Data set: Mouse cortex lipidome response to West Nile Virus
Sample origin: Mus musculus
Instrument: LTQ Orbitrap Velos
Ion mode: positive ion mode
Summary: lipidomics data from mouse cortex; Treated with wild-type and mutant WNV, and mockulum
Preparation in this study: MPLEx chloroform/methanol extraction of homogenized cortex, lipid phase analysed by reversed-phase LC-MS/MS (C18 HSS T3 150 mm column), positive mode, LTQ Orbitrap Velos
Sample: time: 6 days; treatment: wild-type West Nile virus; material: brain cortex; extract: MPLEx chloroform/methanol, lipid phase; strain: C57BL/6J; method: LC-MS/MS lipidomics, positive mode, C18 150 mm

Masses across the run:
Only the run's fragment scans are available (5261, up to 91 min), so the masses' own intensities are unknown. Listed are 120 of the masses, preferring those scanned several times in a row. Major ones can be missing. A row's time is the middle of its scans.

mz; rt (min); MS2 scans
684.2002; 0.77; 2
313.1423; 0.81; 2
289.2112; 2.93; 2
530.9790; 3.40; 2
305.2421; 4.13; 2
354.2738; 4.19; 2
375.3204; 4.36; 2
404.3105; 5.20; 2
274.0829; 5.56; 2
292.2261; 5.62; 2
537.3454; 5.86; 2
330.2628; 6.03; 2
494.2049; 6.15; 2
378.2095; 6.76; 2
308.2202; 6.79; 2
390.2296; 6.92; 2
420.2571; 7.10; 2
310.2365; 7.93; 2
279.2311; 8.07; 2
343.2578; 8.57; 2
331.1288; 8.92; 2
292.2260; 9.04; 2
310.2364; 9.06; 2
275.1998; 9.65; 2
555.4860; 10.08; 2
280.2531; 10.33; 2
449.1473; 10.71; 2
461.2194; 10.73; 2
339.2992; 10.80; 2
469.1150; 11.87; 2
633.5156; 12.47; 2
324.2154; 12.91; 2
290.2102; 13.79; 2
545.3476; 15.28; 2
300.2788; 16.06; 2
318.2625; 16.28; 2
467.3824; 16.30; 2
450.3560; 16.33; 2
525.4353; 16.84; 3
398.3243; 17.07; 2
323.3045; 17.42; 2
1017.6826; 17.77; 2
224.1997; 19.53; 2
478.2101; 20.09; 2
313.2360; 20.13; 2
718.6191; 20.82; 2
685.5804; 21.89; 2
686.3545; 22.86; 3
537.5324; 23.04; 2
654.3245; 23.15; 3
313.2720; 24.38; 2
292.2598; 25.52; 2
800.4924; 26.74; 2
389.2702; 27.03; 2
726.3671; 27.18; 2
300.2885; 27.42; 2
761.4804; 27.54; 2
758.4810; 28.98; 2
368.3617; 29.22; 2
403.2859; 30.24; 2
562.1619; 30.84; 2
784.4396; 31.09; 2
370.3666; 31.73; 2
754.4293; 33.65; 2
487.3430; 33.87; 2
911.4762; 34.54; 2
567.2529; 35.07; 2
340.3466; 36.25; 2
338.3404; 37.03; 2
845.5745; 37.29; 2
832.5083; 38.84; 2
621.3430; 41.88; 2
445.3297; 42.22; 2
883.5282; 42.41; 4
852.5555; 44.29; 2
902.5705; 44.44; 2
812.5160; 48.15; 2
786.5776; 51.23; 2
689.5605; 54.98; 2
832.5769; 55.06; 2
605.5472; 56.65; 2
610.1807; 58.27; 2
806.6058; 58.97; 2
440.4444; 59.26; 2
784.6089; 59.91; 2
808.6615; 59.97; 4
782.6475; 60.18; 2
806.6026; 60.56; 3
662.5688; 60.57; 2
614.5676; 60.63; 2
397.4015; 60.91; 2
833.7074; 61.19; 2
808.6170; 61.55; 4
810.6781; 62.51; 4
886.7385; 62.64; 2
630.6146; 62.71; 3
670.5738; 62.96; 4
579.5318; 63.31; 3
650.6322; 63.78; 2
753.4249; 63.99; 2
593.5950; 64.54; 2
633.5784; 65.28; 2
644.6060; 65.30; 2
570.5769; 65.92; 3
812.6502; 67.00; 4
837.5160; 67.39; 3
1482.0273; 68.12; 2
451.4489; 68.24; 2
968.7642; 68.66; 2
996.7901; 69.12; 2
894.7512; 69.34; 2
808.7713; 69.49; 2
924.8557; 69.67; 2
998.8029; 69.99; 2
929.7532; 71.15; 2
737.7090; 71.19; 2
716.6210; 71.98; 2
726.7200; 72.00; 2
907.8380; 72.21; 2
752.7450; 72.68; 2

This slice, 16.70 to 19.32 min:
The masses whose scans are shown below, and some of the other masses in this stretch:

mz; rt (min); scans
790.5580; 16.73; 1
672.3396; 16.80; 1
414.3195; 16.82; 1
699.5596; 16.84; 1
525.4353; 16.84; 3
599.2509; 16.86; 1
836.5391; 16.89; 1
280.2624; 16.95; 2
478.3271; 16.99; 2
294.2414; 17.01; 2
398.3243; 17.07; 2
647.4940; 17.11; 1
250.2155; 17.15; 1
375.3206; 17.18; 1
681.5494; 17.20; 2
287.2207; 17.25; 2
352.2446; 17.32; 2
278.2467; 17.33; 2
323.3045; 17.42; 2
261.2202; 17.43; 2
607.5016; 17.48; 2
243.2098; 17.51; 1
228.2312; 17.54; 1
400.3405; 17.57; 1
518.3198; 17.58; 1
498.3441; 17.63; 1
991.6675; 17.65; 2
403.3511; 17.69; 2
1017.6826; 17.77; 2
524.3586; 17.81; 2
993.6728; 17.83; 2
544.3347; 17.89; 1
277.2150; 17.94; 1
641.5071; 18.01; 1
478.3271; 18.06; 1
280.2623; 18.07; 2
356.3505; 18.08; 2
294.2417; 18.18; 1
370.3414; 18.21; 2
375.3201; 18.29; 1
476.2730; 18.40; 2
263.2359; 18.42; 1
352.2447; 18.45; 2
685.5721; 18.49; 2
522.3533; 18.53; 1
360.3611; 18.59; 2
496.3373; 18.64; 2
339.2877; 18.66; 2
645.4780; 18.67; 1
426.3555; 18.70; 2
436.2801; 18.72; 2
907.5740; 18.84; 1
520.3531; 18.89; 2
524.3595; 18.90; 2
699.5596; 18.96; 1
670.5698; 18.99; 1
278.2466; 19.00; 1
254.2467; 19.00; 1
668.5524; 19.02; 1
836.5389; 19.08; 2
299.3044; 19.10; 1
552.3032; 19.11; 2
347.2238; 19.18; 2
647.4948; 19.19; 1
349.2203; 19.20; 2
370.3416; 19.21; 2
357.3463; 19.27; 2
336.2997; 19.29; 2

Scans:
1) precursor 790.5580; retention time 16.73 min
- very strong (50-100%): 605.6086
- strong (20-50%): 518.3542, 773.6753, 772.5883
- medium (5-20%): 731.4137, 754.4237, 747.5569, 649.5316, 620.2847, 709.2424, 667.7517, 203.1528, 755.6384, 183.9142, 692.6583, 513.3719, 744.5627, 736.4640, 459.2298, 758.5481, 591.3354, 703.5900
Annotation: Best ion formula, uncertain: C42H81NO10P+. This scan alone may not settle the call.

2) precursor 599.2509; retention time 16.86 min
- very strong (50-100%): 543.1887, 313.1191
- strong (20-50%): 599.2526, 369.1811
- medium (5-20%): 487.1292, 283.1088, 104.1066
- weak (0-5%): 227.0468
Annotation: Mass differences fit C4H8 to 543.1887. By mass alone: 104.1066 C5H14NO+. Formula: undetermined. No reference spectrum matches.

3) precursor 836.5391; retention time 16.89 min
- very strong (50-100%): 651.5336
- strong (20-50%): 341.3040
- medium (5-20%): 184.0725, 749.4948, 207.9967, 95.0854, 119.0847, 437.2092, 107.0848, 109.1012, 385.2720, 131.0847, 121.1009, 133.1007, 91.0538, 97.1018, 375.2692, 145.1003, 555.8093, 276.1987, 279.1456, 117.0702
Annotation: [M+H]+ of PS 40:6, C46H78NO10P (rule-based lipid annotation).
Peak assignments: 375.2692: C27H35O+; 341.3040: C21H41O3+; 145.1003: C11H13+; 133.1007: C10H13+; 131.0847: C10H11+; 121.1009: C9H13+; 119.0847: C9H11+; 117.0702: C9H9+; 109.1012: C8H13+; 107.0848: C8H11+; 97.1018: C7H13+; 95.0854: C7H11+; 91.0538: C7H7+

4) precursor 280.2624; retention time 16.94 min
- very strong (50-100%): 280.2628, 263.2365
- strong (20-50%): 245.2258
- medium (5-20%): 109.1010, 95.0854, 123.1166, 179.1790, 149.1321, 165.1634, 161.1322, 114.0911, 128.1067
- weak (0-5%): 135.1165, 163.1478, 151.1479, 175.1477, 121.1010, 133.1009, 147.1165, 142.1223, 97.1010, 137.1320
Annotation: Ion formula C18H34NO+; adduct and structure open. Estimated probability 1.00. Class: Fatty Acyls.
Peak assignments: 280.2628: C18H34NO+ (precursor); 263.2365: C18H31O+ (loss of NH3); 245.2258: C18H29+ (loss of H2O + NH3); 179.1790: C13H23+ (loss of C5H11NO); 165.1634: C12H21+ (loss of C6H13NO); 163.1478: C12H19+ (loss of C6H15NO); 151.1479: C11H19+ (loss of C7H15NO); 149.1321: C11H17+ (loss of C7H17NO); 147.1165: C11H15+; 142.1223: C8H16NO+ (loss of C10H18); 137.1320: C10H17+ (loss of C8H17NO); 135.1165: C10H15+ (loss of C8H19NO); 133.1009: C10H13+; 128.1067: C7H14NO+ (loss of C11H20); 123.1166: C9H15+ (loss of C9H19NO); 121.1010: C9H13+ (loss of C9H21NO); 114.0911: C6H12NO+ (loss of C12H22); 109.1010: C8H13+ (loss of C10H21NO); 97.1010: C7H13+ (loss of C11H21NO); 95.0854: C7H11+ (loss of C11H23NO)

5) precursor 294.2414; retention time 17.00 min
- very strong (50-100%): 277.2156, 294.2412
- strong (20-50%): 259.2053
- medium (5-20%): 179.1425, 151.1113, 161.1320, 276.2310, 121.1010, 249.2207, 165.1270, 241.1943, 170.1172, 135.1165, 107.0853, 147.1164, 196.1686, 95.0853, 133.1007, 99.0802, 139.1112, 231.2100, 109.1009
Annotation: Ion formula C18H32NO2+; adduct and structure open. Estimated probability 1.00.
Peak assignments: 294.2412: C18H32NO2+ (precursor); 277.2156: C18H29O2+ (loss of NH3); 276.2310: C18H30NO+ (loss of H2O); 259.2053: C18H27O+ (loss of H2O + NH3); 249.2207: C17H29O+ (loss of CH3NO); 241.1943: C18H25+ (loss of 2 H2O + NH3); 231.2100: C17H27+ (loss of CH5NO2); 196.1686: C12H22NO+ (loss of C6H10O); 179.1425: C12H19O+ (loss of C6H13NO); 170.1172: C9H16NO2+ (loss of C9H16); 165.1270: C11H17O+ (loss of C7H15NO); 161.1320: C12H17+ (loss of C6H15NO2); 151.1113: C10H15O+ (loss of C8H17NO); 147.1164: C11H15+ (loss of C7H17NO2); 139.1112: C9H15O+ (loss of C9H17NO); 135.1165: C10H15+ (loss of C8H17NO2); 133.1007: C10H13+ (loss of C8H19NO2); 121.1010: C9H13+ (loss of C9H19NO2); 109.1009: C8H13+ (loss of C10H19NO2); 107.0853: C8H11+ (loss of C10H21NO2); 99.0802: C6H11O+ (loss of C12H21NO); 95.0853: C7H11+ (loss of C11H21NO2)

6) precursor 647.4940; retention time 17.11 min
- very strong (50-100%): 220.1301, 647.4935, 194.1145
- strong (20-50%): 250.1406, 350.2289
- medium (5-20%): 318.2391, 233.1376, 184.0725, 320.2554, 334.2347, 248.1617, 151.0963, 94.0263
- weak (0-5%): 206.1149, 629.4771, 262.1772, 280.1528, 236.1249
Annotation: C36H68N2NaO6+; most likely C36H68N2O6 as [M+Na]+. No structure assigned. Estimated probability 0.76.
Peak assignments: 647.4935: C36H68N2NaO6+ (precursor); 350.2289: C18H33NNaO4+; 334.2347: C18H33NNaO3+; 320.2554: C18H35NNaO2+; 318.2391: C18H33NNaO2+; 262.1772: C14H25NNaO2+; 250.1406: C12H21NNaO3+; 248.1617: C13H23NNaO2+; 233.1376: C11H21O5+; 220.1301: C11H19NNaO2+; 206.1149: C10H17NNaO2+; 194.1145: C9H17NNaO2+; 151.0963: C6H15O4+; 94.0263: C3H5NNaO+

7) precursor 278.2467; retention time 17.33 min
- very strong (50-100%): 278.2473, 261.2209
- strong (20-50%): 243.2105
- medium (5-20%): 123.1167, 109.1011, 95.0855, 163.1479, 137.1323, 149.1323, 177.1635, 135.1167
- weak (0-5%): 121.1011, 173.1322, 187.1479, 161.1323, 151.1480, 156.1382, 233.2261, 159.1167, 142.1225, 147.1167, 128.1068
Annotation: Ion formula C18H32NO+; adduct and structure open. Estimated probability 0.98.
Peak assignments: 278.2473: C18H32NO+ (precursor); 261.2209: C18H29O+ (loss of NH3); 243.2105: C18H27+ (loss of H2O + NH3); 233.2261: C17H29+ (loss of CH3NO); 177.1635: C13H21+ (loss of C5H11NO); 163.1479: C12H19+ (loss of C6H13NO); 161.1323: C12H17+ (loss of C6H15NO); 156.1382: C9H18NO+ (loss of C9H14); 151.1480: C11H19+ (loss of C7H13NO); 149.1323: C11H17+ (loss of C7H15NO); 147.1167: C11H15+ (loss of C7H17NO); 142.1225: C8H16NO+ (loss of C10H16); 137.1323: C10H17+ (loss of C8H15NO); 135.1167: C10H15+ (loss of C8H17NO); 128.1068: C7H14NO+ (loss of C11H18); 123.1167: C9H15+ (loss of C9H17NO); 121.1011: C9H13+ (loss of C9H19NO); 109.1011: C8H13+ (loss of C10H19NO); 95.0855: C7H11+ (loss of C11H21NO)

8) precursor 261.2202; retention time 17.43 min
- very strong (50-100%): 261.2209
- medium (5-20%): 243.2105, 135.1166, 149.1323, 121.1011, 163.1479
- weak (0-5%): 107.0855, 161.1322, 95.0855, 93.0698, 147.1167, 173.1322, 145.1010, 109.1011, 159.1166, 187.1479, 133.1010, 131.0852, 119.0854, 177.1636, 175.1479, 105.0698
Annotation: Ion formula C18H29O+; adduct and structure open. Estimated probability 1.00.
Peak assignments: 261.2209: C18H29O+ (precursor); 243.2105: C18H27+ (loss of H2O); 187.1479: C14H19+ (loss of C4H10O); 177.1636: C13H21+ (loss of C5H8O); 175.1479: C13H19+ (loss of C5H10O); 173.1322: C13H17+ (loss of C5H12O); 163.1479: C12H19+ (loss of C6H10O); 161.1322: C12H17+ (loss of C6H12O); 159.1166: C12H15+ (loss of C6H14O); 149.1323: C11H17+ (loss of C7H12O); 147.1167: C11H15+ (loss of C7H14O); 145.1010: C11H13+ (loss of C7H16O); 135.1166: C10H15+ (loss of C8H14O); 133.1010: C10H13+ (loss of C8H16O); 131.0852: C10H11+ (loss of C8H18O); 121.1011: C9H13+ (loss of C9H16O); 119.0854: C9H11+ (loss of C9H18O); 109.1011: C8H13+ (loss of C10H16O); 107.0855: C8H11+ (loss of C10H18O); 105.0698: C8H9+ (loss of C10H20O); 95.0855: C7H11+ (loss of C11H18O); 93.0698: C7H9+ (loss of C11H20O)

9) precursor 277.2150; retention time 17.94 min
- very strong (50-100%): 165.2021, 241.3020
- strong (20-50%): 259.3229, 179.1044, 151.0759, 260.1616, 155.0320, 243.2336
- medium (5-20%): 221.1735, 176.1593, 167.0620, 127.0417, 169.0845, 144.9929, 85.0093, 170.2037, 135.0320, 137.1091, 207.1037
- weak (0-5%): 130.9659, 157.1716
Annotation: Ion formula C18H29O2+; adduct and structure open. This scan alone may not settle the call. Some main peaks are unassigned, so the spectrum may be mixed.

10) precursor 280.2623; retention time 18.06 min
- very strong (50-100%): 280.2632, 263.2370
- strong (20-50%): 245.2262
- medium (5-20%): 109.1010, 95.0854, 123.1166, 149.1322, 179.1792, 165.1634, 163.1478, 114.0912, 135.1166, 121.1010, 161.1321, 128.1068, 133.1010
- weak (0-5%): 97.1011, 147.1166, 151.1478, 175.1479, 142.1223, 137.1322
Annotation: Ion formula C18H34NO+; adduct and structure open. Estimated probability 1.00. Class: Fatty Acyls.
Peak assignments: 280.2632: C18H34NO+ (precursor); 263.2370: C18H31O+ (loss of NH3); 245.2262: C18H29+ (loss of H2O + NH3); 179.1792: C13H23+ (loss of C5H11NO); 165.1634: C12H21+ (loss of C6H13NO); 163.1478: C12H19+ (loss of C6H15NO); 151.1478: C11H19+ (loss of C7H15NO); 149.1322: C11H17+ (loss of C7H17NO); 147.1166: C11H15+; 142.1223: C8H16NO+ (loss of C10H18); 137.1322: C10H17+ (loss of C8H17NO); 135.1166: C10H15+ (loss of C8H19NO); 133.1010: C10H13+; 128.1068: C7H14NO+ (loss of C11H20); 123.1166: C9H15+ (loss of C9H19NO); 121.1010: C9H13+ (loss of C9H21NO); 114.0912: C6H12NO+ (loss of C12H22); 109.1010: C8H13+ (loss of C10H21NO); 97.1011: C7H13+ (loss of C11H21NO); 95.0854: C7H11+ (loss of C11H23NO)

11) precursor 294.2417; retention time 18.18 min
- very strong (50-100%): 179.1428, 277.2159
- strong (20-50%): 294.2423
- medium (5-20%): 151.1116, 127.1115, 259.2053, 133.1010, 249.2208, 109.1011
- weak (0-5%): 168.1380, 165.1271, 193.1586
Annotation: Ion formula C18H32NO2+; adduct and structure open. Estimated probability 0.99.
Peak assignments: 294.2423: C18H32NO2+ (precursor); 277.2159: C18H29O2+ (loss of NH3); 259.2053: C18H27O+ (loss of H2O + NH3); 249.2208: C17H29O+ (loss of CH3NO); 179.1428: C12H19O+ (loss of C6H13NO); 168.1380: C10H18NO+ (loss of C8H14O); 151.1116: C10H15O+ (loss of C8H17NO); 133.1010: C10H13+ (loss of C8H19NO2); 127.1115: C8H15O+ (loss of C10H17NO); 109.1011: C8H13+ (loss of C10H19NO2)

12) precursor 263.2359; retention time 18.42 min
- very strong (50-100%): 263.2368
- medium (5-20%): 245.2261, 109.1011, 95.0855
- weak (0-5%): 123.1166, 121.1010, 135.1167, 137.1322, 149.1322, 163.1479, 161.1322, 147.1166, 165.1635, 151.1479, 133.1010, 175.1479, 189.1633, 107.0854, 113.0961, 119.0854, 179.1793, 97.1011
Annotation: Ion formula C18H31O+; adduct and structure open. Estimated probability 1.00. Class: Fatty Acyls.
Peak assignments: 263.2368: C18H31O+ (precursor); 245.2261: C18H29+ (loss of H2O); 189.1633: C14H21+ (loss of C4H10O); 179.1793: C13H23+ (loss of C5H8O); 175.1479: C13H19+ (loss of C5H12O); 165.1635: C12H21+ (loss of C6H10O); 163.1479: C12H19+ (loss of C6H12O); 161.1322: C12H17+ (loss of C6H14O); 151.1479: C11H19+ (loss of C7H12O); 149.1322: C11H17+ (loss of C7H14O); 147.1166: C11H15+ (loss of C7H16O); 137.1322: C10H17+ (loss of C8H14O); 135.1167: C10H15+ (loss of C8H16O); 133.1010: C10H13+ (loss of C8H18O); 123.1166: C9H15+ (loss of C9H16O); 121.1010: C9H13+ (loss of C9H18O); 119.0854: C9H11+ (loss of C9H20O); 113.0961: C7H13O+ (loss of C11H18); 109.1011: C8H13+ (loss of C10H18O); 107.0854: C8H11+ (loss of C10H20O); 97.1011: C7H13+ (loss of C11H18O); 95.0855: C7H11+ (loss of C11H20O)

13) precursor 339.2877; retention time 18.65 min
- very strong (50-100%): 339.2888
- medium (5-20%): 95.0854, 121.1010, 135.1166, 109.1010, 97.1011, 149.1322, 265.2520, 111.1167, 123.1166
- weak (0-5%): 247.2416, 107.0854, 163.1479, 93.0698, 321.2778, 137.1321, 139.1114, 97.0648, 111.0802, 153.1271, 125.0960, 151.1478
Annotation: Ion formula C21H39O3+; adduct and structure open. Estimated probability 1.00.
Peak assignments: 339.2888: C21H39O3+ (precursor); 321.2778: C21H37O2+ (loss of H2O); 265.2520: C18H33O+ (loss of C3H6O2); 247.2416: C18H31+ (loss of C3H8O3); 163.1479: C12H19+ (loss of C9H20O3); 153.1271: C10H17O+ (loss of C11H22O2); 151.1478: C11H19+ (loss of C10H20O3); 149.1322: C11H17+ (loss of C10H22O3); 139.1114: C9H15O+; 137.1321: C10H17+; 135.1166: C10H15+; 125.0960: C8H13O+; 123.1166: C9H15+; 121.1010: C9H13+; 111.1167: C8H15+; 111.0802: C7H11O+; 109.1010: C8H13+; 107.0854: C8H11+; 97.1011: C7H13+; 97.0648: C6H9O+; 95.0854: C7H11+; 93.0698: C7H9+

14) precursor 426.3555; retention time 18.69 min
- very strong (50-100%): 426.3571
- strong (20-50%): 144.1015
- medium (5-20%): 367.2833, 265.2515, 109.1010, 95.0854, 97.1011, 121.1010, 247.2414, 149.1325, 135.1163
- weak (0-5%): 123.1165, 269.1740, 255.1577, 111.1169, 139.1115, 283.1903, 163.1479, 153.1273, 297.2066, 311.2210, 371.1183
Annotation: Ion formula C25H48NO4+; adduct and structure open. Estimated probability 1.00. Class: Fatty Acyls.
Peak assignments: 426.3571: C25H48NO4+ (precursor); 367.2833: C22H39O4+ (loss of C3H9N); 311.2210: C18H31O4+ (loss of C7H17N); 297.2066: C17H29O4+ (loss of C8H19N); 283.1903: C16H27O4+ (loss of C9H21N); 269.1740: C15H25O4+ (loss of C10H23N); 265.2515: C18H33O+ (loss of C7H15NO3); 255.1577: C14H23O4+ (loss of C11H25N); 247.2414: C18H31+ (loss of C7H17NO4); 163.1479: C12H19+; 153.1273: C10H17O+; 149.1325: C11H17+; 144.1015: C7H14NO2+; 139.1115: C9H15O+; 135.1163: C10H15+; 123.1165: C9H15+; 121.1010: C9H13+; 111.1169: C8H15+; 109.1010: C8H13+; 97.1011: C7H13+; 95.0854: C7H11+

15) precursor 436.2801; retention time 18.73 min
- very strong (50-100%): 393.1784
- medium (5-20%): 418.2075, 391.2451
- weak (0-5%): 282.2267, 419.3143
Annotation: Ion formula C21H43NO6P+; adduct and structure open. This scan alone may not settle the call. Some main peaks are unassigned, so the spectrum may be mixed.

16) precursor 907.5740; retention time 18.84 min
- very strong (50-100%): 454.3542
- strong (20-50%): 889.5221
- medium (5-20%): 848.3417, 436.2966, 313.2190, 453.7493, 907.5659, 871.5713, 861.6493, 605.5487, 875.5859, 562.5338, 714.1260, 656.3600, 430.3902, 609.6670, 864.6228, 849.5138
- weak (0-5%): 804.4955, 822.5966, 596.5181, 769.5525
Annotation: Probably PE O-16:0, C21H44NO7P, as [2M+H]+. Another ion of the same compound would help confirm this. Estimated probability 0.70.
Peak assignments: 907.5659: C42H89N2O14P2+ (precursor); 804.4955: C41H76NO10P2+; 609.6670: C40H85N2O+; 605.5487: C39H73O4+; 436.2966: C25H43NO3P+

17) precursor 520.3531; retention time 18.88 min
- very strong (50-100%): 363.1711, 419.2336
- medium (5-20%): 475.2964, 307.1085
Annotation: [M+NH4]+ of C30H47O4P; best candidate, uncertain: bis(2,4-ditert-butylphenyl) ethyl phosphate, CCOP(=O)(Oc1ccc(C(C)(C)C)cc1C(C)(C)C)Oc1ccc(C(C)(C)C)cc1C(C)(C)C. Estimated probability 0.63.
Peak assignments: 475.2964: C28H44O4P+ (loss of C2H7N); 419.2336: C24H36O4P+ (loss of C6H15N); 363.1711: C20H28O4P+ (loss of C10H23N); 307.1085: C16H20O4P+
Chance of each structure for C30H47O4P [M+NH4]+: bis(2,4-ditert-butylphenyl) ethyl phosphate, CCOP(=O)(Oc1ccc(C(C)(C)C)cc1C(C)(C)C)Oc1ccc(C(C)(C)C)cc1C(C)(C)C (0.63); something else (0.37)

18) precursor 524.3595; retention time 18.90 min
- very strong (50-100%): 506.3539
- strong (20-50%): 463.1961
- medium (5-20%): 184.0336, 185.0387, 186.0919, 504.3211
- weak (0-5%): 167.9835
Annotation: Best ion formula, uncertain: C26H53NO7P+. What was isolated is the M+2 isotope of that ion.

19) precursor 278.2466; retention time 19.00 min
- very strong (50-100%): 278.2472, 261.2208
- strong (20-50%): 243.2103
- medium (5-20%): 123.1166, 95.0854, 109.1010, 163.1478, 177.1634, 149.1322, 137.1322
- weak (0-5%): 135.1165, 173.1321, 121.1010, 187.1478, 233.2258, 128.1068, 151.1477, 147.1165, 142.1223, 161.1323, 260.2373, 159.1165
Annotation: Ion formula C18H32NO+; adduct and structure open. Estimated probability 0.99.
Peak assignments: 278.2472: C18H32NO+ (precursor); 261.2208: C18H29O+ (loss of NH3); 243.2103: C18H27+ (loss of H2O + NH3); 233.2258: C17H29+ (loss of CH3NO); 177.1634: C13H21+ (loss of C5H11NO); 163.1478: C12H19+ (loss of C6H13NO); 161.1323: C12H17+ (loss of C6H15NO); 151.1477: C11H19+ (loss of C7H13NO); 149.1322: C11H17+ (loss of C7H15NO); 147.1165: C11H15+ (loss of C7H17NO); 142.1223: C8H16NO+ (loss of C10H16); 137.1322: C10H17+ (loss of C8H15NO); 135.1165: C10H15+ (loss of C8H17NO); 128.1068: C7H14NO+ (loss of C11H18); 123.1166: C9H15+ (loss of C9H17NO); 121.1010: C9H13+ (loss of C9H19NO); 109.1010: C8H13+ (loss of C10H19NO); 95.0854: C7H11+ (loss of C11H21NO)

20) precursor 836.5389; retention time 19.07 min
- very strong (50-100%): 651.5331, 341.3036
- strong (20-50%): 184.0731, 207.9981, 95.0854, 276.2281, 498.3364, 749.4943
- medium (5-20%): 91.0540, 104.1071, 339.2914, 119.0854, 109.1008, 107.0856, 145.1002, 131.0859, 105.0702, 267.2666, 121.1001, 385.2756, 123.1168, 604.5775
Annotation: [M+H]+ of PS 40:6, C46H78NO10P (rule-based lipid annotation). Sum composition; the individual chains are not resolved.
Peak assignments: 341.3036: C21H41O3+; 339.2914: C24H37N+•; 267.2666: C18H35O+; 145.1002: C11H13+; 131.0859: C10H11+; 123.1168: C9H15+; 121.1001: C9H13+; 119.0854: C9H11+; 109.1008: C8H13+; 107.0856: C8H11+; 105.0702: C8H9+; 95.0854: C7H11+; 91.0540: C7H7+

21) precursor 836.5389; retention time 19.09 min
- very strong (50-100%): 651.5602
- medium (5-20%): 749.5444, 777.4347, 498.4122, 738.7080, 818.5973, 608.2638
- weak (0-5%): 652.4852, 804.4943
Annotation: C46H79NO10P+; most likely C46H78NO10P as [M+H]+. No structure assigned. Estimated probability 0.91. Class: Glycerophospholipids. This scan alone may not settle the call.
Peak assignments: 749.5444: C44H78O7P+ (loss of C2HNO3); 652.4852: C41H67NO3P+ (loss of C5H12O7); 498.4122: C29H56NO5+

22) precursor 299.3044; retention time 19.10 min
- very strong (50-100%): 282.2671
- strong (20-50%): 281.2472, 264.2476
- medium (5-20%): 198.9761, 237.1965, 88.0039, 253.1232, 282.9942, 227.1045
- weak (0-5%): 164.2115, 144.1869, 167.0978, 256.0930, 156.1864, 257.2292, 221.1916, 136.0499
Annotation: Best ion formula, uncertain: C18H39N2O+.

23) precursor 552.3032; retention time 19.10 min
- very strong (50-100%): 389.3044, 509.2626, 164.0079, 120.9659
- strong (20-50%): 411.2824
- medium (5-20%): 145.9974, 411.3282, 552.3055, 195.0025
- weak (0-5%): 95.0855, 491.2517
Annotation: Lipid LPE 22:4 (C27H48NO7P, [M+Na]+); chains and positions are not fixed. Estimated probability 0.92.
Peak assignments: 552.3055: C27H48NNaO7P+ (precursor); 509.2626: C25H43NaO7P+ (loss of C2H5N); 389.3044: C25H41O3+ (loss of C2H7NNaO4P); 195.0025: C3H9NaO6P+; 164.0079: C2H8NNaO4P+; 145.9974: C2H6NNaO3P+

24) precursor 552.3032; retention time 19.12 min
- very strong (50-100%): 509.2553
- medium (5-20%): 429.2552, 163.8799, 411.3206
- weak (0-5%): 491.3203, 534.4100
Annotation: Ion formula C27H48NNaO7P+; adduct and structure open. This scan alone may not settle the call.

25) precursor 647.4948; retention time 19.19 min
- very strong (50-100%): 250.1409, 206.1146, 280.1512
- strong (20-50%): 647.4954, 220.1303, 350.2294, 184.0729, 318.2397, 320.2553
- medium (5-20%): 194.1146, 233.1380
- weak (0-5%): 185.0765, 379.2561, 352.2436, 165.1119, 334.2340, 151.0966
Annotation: C36H68N2NaO6+; most likely C36H68N2O6 as [M+Na]+. No structure assigned. Estimated probability 0.76.
Peak assignments: 647.4954: C36H68N2NaO6+ (precursor); 350.2294: C18H33NNaO4+; 320.2553: C18H35NNaO2+; 318.2397: C18H33NNaO2+; 280.1512: C13H23NNaO4+; 250.1409: C12H21NNaO3+; 233.1380: C11H21O5+; 220.1303: C11H19NNaO2+; 206.1146: C10H17NNaO2+; 194.1146: C9H17NNaO2+

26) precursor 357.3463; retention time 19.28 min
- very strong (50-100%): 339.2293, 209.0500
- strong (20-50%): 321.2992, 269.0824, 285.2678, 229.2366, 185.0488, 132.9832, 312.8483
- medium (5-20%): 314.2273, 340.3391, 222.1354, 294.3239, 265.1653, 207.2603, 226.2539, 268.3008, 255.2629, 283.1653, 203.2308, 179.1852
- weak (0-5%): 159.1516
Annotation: Best ion formula, uncertain: C21H45N2O2+. This scan alone may not settle the call. Some main peaks are unassigned, so the spectrum may be mixed.

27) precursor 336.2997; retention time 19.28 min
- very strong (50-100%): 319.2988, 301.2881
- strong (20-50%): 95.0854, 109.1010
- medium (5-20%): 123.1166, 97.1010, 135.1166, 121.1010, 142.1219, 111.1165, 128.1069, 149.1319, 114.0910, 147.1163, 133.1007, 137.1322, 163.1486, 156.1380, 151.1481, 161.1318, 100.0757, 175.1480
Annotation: By mass alone: 163.1486 C12H19+, 161.1318 C12H17+, 156.1380 C9H18NO+, 151.1481 C11H19+, 149.1319 C11H17+, 147.1163 C11H15+, 137.1322 C10H17+, 135.1166 C10H15+, 133.1007 C10H13+, 128.1069 C7H14NO+, 123.1166 C9H15+, 121.1010 C9H13+, 111.1165 C8H15+, 109.1010 C8H13+, 100.0757 C5H10NO+, 97.1010 C7H13+, 95.0854 C7H11+. Formula: undetermined. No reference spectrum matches.

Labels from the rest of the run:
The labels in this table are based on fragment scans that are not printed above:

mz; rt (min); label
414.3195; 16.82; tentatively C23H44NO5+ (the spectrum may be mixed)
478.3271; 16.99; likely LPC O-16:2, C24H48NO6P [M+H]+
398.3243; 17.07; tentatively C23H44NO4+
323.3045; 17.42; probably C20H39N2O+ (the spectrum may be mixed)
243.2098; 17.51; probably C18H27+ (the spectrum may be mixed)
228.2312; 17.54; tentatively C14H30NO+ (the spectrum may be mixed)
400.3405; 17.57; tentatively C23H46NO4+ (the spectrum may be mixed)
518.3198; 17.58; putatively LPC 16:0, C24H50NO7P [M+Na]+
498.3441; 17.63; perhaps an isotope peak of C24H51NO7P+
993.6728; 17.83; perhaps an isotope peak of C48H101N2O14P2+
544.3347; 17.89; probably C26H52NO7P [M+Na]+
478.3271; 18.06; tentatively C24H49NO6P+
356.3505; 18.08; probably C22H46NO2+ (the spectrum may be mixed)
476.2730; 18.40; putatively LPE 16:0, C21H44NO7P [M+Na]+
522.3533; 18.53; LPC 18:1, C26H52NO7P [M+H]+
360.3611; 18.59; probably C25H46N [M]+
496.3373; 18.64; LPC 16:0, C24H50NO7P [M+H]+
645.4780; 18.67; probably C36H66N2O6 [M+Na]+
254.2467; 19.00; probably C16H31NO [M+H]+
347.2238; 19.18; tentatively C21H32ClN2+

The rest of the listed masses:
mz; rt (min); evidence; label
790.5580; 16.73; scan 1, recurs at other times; tentatively C42H81NO10P+ (perhaps background, or a peak's tail)
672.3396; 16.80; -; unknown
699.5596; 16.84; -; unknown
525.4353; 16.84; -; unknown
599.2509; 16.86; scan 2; unknown
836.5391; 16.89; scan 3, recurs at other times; PS 40:6, C46H78NO10P [M+H]+ (perhaps background, or a peak's tail)
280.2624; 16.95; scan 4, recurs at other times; C18H34NO+ (perhaps background, or a peak's tail)
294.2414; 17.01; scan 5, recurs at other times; C18H32NO2+ (perhaps background, or a peak's tail)
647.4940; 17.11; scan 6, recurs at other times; probably C36H68N2O6 [M+Na]+ (perhaps background, or a peak's tail)
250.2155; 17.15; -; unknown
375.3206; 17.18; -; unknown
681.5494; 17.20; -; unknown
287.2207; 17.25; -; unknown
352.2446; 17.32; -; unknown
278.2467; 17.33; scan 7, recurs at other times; C18H32NO+ (perhaps background, or a peak's tail)
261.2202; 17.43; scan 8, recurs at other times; C18H29O+ (perhaps background, or a peak's tail)
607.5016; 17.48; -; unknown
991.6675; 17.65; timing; probably [2M+H]+ of the molecule that gives 518.3198 (putatively LPC 16:0)
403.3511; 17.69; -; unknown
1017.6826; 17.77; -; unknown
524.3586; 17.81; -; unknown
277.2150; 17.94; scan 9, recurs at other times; probably C18H29O2+ (the spectrum may be mixed) (perhaps background, or a peak's tail)
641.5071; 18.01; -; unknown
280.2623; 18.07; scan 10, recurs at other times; C18H34NO+ (perhaps background, or a peak's tail)
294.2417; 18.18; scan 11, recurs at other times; C18H32NO2+ (perhaps background, or a peak's tail)
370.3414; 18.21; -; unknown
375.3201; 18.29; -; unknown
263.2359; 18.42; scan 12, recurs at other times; C18H31O+ (perhaps background, or a peak's tail)
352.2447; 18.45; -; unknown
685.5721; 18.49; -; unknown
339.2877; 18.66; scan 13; C21H39O3+
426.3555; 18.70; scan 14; C25H48NO4+
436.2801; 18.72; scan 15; probably C21H43NO6P+ (the spectrum may be mixed)
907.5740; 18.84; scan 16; likely PE O-16:0, C21H44NO7P [2M+H]+
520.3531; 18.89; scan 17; tentatively bis(2,4-ditert-butylphenyl) ethyl phosphate, C30H47O4P [M+NH4]+, usually a lab contaminant
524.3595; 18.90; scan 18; perhaps an isotope peak of C26H53NO7P+
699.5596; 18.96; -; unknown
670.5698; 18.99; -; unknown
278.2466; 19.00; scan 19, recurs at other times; C18H32NO+ (perhaps background, or a peak's tail)
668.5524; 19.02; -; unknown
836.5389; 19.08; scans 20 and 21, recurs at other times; PS 40:6, C46H78NO10P [M+H]+ (perhaps background, or a peak's tail)
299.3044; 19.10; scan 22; tentatively C18H39N2O+
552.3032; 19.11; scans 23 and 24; LPE 22:4, C27H48NO7P [M+Na]+
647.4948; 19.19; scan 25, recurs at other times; probably C36H68N2O6 [M+Na]+ (perhaps background, or a peak's tail)
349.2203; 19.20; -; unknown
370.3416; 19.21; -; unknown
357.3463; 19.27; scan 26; tentatively C21H45N2O2+ (the spectrum may be mixed)
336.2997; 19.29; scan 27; unknown

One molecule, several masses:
- At 17.58 min, 2 masses probably come from one molecule, putatively LPC 16:0 (C24H50NO7P): 518.3198 [M+Na]+ and 991.6675 [2M+H]+.